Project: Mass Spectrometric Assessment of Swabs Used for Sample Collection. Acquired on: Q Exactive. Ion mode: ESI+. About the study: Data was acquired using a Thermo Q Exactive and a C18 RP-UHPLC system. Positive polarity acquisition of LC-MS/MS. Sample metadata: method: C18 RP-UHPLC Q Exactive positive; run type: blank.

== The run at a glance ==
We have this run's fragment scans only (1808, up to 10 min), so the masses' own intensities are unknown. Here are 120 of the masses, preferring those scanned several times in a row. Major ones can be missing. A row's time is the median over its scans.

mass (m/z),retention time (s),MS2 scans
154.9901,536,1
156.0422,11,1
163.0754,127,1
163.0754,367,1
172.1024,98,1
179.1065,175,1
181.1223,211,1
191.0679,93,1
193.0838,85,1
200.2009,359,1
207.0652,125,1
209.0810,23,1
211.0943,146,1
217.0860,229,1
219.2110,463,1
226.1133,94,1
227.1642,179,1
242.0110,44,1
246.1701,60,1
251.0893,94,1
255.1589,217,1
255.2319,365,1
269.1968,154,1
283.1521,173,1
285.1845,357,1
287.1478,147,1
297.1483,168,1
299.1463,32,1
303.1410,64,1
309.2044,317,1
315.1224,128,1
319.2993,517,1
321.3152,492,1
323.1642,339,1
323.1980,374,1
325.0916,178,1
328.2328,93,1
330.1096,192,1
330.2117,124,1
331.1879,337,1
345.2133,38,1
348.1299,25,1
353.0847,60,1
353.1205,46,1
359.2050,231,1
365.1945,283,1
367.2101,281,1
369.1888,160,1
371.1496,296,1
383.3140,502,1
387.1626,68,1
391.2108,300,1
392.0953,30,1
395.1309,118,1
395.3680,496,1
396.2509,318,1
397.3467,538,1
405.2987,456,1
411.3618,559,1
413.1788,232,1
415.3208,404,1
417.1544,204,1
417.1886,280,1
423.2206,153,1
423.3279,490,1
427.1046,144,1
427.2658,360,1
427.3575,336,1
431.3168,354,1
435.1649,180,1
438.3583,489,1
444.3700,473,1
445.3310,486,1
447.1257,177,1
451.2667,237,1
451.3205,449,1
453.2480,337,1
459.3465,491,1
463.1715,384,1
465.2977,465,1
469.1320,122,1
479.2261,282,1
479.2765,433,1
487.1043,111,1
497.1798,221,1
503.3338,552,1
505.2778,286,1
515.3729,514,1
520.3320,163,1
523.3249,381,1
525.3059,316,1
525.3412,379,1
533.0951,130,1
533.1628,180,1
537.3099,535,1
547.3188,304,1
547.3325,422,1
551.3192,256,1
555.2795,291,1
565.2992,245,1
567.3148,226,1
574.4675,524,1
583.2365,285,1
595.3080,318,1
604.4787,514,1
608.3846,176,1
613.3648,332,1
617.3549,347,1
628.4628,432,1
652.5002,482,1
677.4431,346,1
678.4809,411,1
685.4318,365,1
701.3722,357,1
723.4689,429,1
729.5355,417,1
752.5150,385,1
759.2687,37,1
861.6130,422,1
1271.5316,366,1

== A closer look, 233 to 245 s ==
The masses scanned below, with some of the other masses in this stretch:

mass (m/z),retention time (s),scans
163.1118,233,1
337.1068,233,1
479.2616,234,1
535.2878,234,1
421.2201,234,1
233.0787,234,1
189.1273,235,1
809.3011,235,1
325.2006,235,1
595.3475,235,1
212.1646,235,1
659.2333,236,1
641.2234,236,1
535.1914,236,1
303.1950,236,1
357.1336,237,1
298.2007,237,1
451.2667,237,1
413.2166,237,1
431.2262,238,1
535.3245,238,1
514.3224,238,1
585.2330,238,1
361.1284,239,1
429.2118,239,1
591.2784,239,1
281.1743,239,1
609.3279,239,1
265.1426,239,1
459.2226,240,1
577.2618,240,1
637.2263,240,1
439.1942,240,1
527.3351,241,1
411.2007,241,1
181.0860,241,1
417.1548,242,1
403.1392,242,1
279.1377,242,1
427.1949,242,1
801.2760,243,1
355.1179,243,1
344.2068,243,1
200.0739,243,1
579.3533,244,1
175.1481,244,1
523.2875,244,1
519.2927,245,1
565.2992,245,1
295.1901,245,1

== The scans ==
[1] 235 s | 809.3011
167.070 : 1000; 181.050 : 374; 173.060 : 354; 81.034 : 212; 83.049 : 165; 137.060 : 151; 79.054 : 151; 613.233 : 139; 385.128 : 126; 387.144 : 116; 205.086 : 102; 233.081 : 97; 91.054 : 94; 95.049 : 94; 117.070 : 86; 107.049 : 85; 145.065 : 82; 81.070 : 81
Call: C42H49O16+; most likely C42H48O16 as [M+H]+. No structure assigned. Confidence 0.89.

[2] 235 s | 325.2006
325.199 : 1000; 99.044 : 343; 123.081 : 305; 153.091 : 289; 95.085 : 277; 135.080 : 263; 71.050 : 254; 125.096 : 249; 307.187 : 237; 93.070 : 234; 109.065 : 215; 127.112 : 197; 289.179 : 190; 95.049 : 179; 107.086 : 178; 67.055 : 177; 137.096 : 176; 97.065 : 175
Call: Composition C18H29O5+; not identified further. Confidence 1.00.

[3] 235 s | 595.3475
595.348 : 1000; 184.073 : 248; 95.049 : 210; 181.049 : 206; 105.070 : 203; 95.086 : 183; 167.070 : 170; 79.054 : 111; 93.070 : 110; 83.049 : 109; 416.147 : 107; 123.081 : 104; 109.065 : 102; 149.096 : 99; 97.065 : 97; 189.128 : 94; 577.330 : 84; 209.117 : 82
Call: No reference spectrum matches. Ranked ion formulas (unconfirmed): C32H51O10+ 0.67. Small ions: 105.070 C8H9+, 95.086 C7H11+, 95.049 C6H7O+, 93.070 C7H9+, 79.054 C6H7+.

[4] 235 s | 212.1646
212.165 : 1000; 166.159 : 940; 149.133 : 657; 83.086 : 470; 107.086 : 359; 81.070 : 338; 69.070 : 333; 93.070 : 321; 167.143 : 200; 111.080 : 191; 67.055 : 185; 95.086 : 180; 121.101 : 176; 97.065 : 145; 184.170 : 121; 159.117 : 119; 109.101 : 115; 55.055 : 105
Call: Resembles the [M+H-H2O]+ spectrum of Dodecanedioic acid (O=C(O)CCCCCCCCCCC(=O)O, m/z 213.1485); the precursor differs by +HN -O. That gives C12H22NO2+. Most simply O replaced by NH (such as acid to amide), position undetermined. The scaffold is a hypothesis.

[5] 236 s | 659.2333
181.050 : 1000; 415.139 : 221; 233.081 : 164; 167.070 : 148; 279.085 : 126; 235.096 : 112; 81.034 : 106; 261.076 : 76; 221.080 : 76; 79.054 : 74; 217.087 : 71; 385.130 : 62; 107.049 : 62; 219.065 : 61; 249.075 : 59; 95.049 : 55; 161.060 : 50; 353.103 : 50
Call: C33H39O14+; most likely C33H38O14 as [M+H]+. No structure assigned. Confidence 0.95. Likely class: Furanoid lignans.

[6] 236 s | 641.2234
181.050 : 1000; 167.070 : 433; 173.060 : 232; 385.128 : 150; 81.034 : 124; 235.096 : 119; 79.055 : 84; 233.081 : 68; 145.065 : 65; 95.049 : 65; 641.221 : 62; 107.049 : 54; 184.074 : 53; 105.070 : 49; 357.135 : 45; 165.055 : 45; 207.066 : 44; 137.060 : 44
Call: Elutes with scan 5, and the two masses fit one molecule, C33H38O14, as [M+H]+ there and [M+H-H2O]+ here. The ion is then C33H37O13+.

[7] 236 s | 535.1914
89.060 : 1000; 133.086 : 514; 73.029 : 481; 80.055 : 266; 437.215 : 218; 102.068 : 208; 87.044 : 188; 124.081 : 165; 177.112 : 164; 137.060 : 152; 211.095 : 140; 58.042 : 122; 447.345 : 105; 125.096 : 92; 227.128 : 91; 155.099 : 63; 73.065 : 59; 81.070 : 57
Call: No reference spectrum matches. Formula: undetermined. Losses from the precursor: H3PO4 to 437.215. Small ions: 133.086 C6H13O3+, 89.060 C4H9O2+, 87.044 C4H7O2+, 73.065 C4H9O+, 73.029 C3H5O2+.

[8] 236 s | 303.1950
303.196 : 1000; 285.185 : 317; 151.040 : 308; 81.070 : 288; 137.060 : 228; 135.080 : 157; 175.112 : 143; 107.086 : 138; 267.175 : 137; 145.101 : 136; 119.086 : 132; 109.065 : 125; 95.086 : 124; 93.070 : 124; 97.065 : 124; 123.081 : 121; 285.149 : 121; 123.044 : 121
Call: Formula only (level 4): ion C19H27O3+; adduct uncertain.

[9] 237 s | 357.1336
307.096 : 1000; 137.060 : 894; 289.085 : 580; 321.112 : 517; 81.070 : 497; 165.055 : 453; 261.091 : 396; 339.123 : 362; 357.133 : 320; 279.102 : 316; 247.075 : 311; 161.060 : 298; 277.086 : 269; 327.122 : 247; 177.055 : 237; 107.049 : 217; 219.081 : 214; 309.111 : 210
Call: Composition C20H21O6+; not identified further. Confidence 1.00.

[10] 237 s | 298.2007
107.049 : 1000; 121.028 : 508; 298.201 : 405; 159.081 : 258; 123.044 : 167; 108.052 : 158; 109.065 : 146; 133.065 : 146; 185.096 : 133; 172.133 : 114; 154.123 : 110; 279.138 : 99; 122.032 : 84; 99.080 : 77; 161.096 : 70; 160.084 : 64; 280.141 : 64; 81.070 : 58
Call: Composition C16H28NO4+; not identified further. Confidence 0.99.

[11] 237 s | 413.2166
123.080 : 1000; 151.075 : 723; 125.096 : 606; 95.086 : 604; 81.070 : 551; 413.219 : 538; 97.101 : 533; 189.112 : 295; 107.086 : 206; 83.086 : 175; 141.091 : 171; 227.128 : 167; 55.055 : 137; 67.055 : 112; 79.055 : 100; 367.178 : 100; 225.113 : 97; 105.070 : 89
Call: Best ion formula, uncertain: C21H33O8+. This ion alone may not settle the call. Confidence 0.83.

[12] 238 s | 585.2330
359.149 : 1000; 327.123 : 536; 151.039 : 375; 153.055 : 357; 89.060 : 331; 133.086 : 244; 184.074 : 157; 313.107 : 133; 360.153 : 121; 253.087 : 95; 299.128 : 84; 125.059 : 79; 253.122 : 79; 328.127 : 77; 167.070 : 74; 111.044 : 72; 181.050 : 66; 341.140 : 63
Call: C31H37O11+; most likely C31H36O11 as [M+H]+. No structure assigned. Confidence 0.84.
Ranked candidates for C31H36O11 [M+H]+: COc1cc(C(=O)C(CO)Oc2c(OC)cc(C3Oc4c(OC)cc(CCCO)cc4C3CO)cc2OC)ccc1O (in silico) (17%); COC1=CC2(C=C(OC)C1=O)C(CO)C(c1ccc(O)c(OC)c1)OC2C(CO)Oc1ccc(C=CCO)cc1OC (3%); something else (80%)

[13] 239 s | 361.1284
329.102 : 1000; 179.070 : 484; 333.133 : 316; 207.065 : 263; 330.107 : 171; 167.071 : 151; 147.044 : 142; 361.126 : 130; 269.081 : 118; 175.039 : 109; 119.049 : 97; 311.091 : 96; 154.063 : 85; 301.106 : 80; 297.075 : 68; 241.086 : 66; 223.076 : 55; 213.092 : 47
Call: C19H21O7+; most likely C19H20O7 as [M+H]+. No structure assigned. Confidence 0.74.

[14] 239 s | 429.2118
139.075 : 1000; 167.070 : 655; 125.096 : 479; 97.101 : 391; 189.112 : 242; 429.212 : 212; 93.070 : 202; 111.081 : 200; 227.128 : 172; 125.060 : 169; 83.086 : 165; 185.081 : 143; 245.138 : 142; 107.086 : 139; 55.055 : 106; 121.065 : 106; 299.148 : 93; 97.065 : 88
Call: Composition C21H33O9+; not identified further. Confidence 0.95.

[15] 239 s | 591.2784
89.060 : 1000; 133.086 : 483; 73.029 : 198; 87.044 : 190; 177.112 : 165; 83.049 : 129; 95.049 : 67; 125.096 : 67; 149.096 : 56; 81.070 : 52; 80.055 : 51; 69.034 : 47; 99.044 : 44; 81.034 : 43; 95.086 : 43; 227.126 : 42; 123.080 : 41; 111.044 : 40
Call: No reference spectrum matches. Ranked ion formulas (unconfirmed): C31H43O11+ 0.33. Small ions: 133.086 C6H13O3+, 89.060 C4H9O2+, 87.044 C4H7O2+, 83.049 C5H7O+, 73.029 C3H5O2+.

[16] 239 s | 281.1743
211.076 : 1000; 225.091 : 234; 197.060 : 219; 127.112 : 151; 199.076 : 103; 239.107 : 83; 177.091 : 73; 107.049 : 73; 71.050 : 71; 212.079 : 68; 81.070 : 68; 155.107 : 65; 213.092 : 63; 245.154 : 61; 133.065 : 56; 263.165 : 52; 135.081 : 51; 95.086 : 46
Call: Composition C16H25O4+; not identified further. This scan alone may not settle the call. Some main peaks are unassigned, so the spectrum may be mixed.

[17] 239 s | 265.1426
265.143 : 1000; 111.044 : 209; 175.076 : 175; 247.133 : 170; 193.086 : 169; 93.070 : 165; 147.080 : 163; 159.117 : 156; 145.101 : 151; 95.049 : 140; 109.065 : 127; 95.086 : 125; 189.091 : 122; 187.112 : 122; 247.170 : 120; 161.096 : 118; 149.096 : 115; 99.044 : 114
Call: Composition C15H21O4+; not identified further. Confidence 1.00.

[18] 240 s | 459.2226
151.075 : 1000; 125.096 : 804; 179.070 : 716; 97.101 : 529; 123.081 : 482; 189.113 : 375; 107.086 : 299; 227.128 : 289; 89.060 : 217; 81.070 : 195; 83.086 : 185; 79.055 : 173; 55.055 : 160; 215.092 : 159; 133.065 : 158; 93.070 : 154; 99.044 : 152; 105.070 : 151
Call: C22H35O10+; most likely C22H34O10 as [M+H]+. No structure assigned. Confidence 0.83.

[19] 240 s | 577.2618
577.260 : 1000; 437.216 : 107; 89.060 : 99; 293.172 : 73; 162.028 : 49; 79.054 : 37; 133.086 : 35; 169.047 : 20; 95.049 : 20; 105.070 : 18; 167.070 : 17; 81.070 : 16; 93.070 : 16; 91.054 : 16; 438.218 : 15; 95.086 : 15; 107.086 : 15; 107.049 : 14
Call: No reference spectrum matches. Formula: undetermined. Small ions: 133.086 C6H13O3+, 105.070 C8H9+, 95.049 C6H7O+, 89.060 C4H9O2+, 79.054 C6H7+.

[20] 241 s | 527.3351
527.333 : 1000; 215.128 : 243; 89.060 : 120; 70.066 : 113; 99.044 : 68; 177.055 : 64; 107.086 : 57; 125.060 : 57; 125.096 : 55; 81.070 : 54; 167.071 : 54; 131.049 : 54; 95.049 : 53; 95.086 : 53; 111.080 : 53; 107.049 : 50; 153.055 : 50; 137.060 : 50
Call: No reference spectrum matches. Formula: undetermined. Small ions: 125.060 C7H9O2+, 107.086 C8H11+, 99.044 C5H7O2+, 89.060 C4H9O2+, 70.066 C4H8N+.

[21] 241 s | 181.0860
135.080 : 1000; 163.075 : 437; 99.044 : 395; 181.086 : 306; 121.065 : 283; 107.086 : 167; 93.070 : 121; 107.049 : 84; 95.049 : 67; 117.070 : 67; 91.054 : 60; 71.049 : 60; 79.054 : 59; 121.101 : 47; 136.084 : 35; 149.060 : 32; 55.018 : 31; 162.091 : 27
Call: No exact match. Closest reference: Phloroglucinol, Oc1cc(O)cc(O)c1 ([M+H]+ 127.0390), shifted by +54.0470 (+C4H6). Formula C10H12O3, [M+H]+. The link is tentative.

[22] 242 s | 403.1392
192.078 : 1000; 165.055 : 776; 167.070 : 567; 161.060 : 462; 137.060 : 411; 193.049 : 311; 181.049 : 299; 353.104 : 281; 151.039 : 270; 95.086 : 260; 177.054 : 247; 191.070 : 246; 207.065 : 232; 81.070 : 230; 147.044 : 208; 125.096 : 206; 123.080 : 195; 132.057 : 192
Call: Tentatively Bilagrewin, COc1cc(C2Oc3cc(C=CC=O)cc(OC)c3OC2CO)cc(OC)c1O or a related isomer (C21H22O8, [M+H]+). Confidence 0.51. Likely class: Benzodioxanes.
Ranked candidates for C21H22O8 [M+H]+: Bilagrewin, COc1cc(C2Oc3cc(C=CC=O)cc(OC)c3OC2CO)cc(OC)c1O (23%); something else (77%)

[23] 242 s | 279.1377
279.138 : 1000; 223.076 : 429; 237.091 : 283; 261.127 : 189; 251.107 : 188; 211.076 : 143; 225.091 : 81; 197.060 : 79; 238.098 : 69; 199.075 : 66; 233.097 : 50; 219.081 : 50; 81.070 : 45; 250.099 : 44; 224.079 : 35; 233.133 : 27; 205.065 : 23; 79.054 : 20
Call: Composition C19H19O2+; not identified further. Confidence 1.00.

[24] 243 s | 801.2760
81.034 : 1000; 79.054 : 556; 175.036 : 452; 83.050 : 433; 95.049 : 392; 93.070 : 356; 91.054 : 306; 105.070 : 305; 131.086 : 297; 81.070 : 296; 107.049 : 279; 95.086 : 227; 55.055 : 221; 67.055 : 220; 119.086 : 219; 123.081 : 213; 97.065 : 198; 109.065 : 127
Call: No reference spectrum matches. Formula: undetermined. Small ions: 95.049 C6H7O+, 93.070 C7H9+, 83.050 C5H7O+, 81.034 C5H5O+, 79.054 C6H7+.

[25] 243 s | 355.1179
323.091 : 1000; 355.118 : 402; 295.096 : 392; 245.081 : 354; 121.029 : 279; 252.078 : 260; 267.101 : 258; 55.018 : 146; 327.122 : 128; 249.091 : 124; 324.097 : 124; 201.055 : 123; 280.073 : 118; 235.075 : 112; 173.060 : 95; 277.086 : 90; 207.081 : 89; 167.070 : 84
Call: C20H19O6+; most likely C20H18O6 as [M+H]+. No structure assigned. Confidence 0.75.
Ranked candidates for C20H18O6 [M+H]+: COC1=C(c2ccc(O)cc2)C2(CO2)C(OC)(c2ccc(O)cc2)C1=O (8%); 3-Hydroxyterphenyllin, COc1cc(-c2ccc(O)cc2)c(OC)c(O)c1-c1ccc(O)c(O)c1 (3%); something else (89%)

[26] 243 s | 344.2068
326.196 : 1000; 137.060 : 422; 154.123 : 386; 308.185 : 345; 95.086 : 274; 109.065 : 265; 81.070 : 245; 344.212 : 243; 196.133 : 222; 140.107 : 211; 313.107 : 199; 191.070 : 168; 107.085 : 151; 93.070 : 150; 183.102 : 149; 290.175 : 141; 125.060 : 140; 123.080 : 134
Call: C17H30NO6+; most likely C17H29NO6 as [M+H]+. No structure assigned. Confidence 0.83.

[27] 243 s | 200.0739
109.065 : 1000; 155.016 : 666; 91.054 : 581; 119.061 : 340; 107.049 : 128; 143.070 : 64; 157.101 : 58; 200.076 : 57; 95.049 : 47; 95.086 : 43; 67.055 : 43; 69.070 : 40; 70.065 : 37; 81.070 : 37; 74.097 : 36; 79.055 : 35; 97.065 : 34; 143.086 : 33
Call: Composition C9H14NO2S+; not identified further. Confidence 1.00. Likely class: Benzene and substituted derivatives.

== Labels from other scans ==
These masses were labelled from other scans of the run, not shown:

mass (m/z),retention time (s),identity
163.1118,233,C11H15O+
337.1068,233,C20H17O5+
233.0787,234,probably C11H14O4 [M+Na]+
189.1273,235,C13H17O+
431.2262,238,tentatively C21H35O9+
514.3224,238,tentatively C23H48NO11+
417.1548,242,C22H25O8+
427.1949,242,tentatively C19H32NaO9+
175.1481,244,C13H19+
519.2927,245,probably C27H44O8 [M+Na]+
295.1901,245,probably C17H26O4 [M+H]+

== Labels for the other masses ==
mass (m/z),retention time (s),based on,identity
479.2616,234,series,"likely a PEG-type polymer or detergent, one of a series with steps of C2H4O"
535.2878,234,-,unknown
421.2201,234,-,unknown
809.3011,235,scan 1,probably C42H48O16 [M+H]+
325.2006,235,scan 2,C18H29O5+
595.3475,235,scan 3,unknown
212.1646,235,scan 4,C12H22NO2+
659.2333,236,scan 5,probably C33H38O14 [M+H]+
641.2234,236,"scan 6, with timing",probably [M+H-H2O]+ of the molecule that gives 659.2333 (C33H38O14)
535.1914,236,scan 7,unknown
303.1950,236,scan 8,C19H27O3+
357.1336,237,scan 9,C20H21O6+
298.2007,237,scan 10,C16H28NO4+
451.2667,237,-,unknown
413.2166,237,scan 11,tentatively C21H33O8+
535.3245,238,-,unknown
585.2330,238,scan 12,probably C31H36O11 [M+H]+
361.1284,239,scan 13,probably C19H20O7 [M+H]+
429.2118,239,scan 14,C21H33O9+
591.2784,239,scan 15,unknown
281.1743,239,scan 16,probably C16H25O4+ (the spectrum may be mixed)
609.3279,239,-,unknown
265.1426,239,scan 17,C15H21O4+
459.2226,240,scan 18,probably C22H34O10 [M+H]+
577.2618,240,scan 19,unknown
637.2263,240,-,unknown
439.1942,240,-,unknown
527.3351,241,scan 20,unknown
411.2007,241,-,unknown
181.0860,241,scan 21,probably C10H12O3 [M+H]+
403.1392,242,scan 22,"tentatively Bilagrewin or an isomer, C21H22O8 [M+H]+"
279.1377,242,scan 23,C19H19O2+
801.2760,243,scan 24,unknown
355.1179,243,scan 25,probably C20H18O6 [M+H]+
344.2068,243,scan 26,probably C17H29NO6 [M+H]+
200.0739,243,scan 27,C9H14NO2S+
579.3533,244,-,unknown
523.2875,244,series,"likely a PEG-type polymer or detergent, one of a series with steps of C2H4O"
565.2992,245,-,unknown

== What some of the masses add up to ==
- At 236 s, 2 masses probably come from one molecule, C33H38O14: 659.2333 [M+H]+ and 641.2234 [M+H-H2O]+.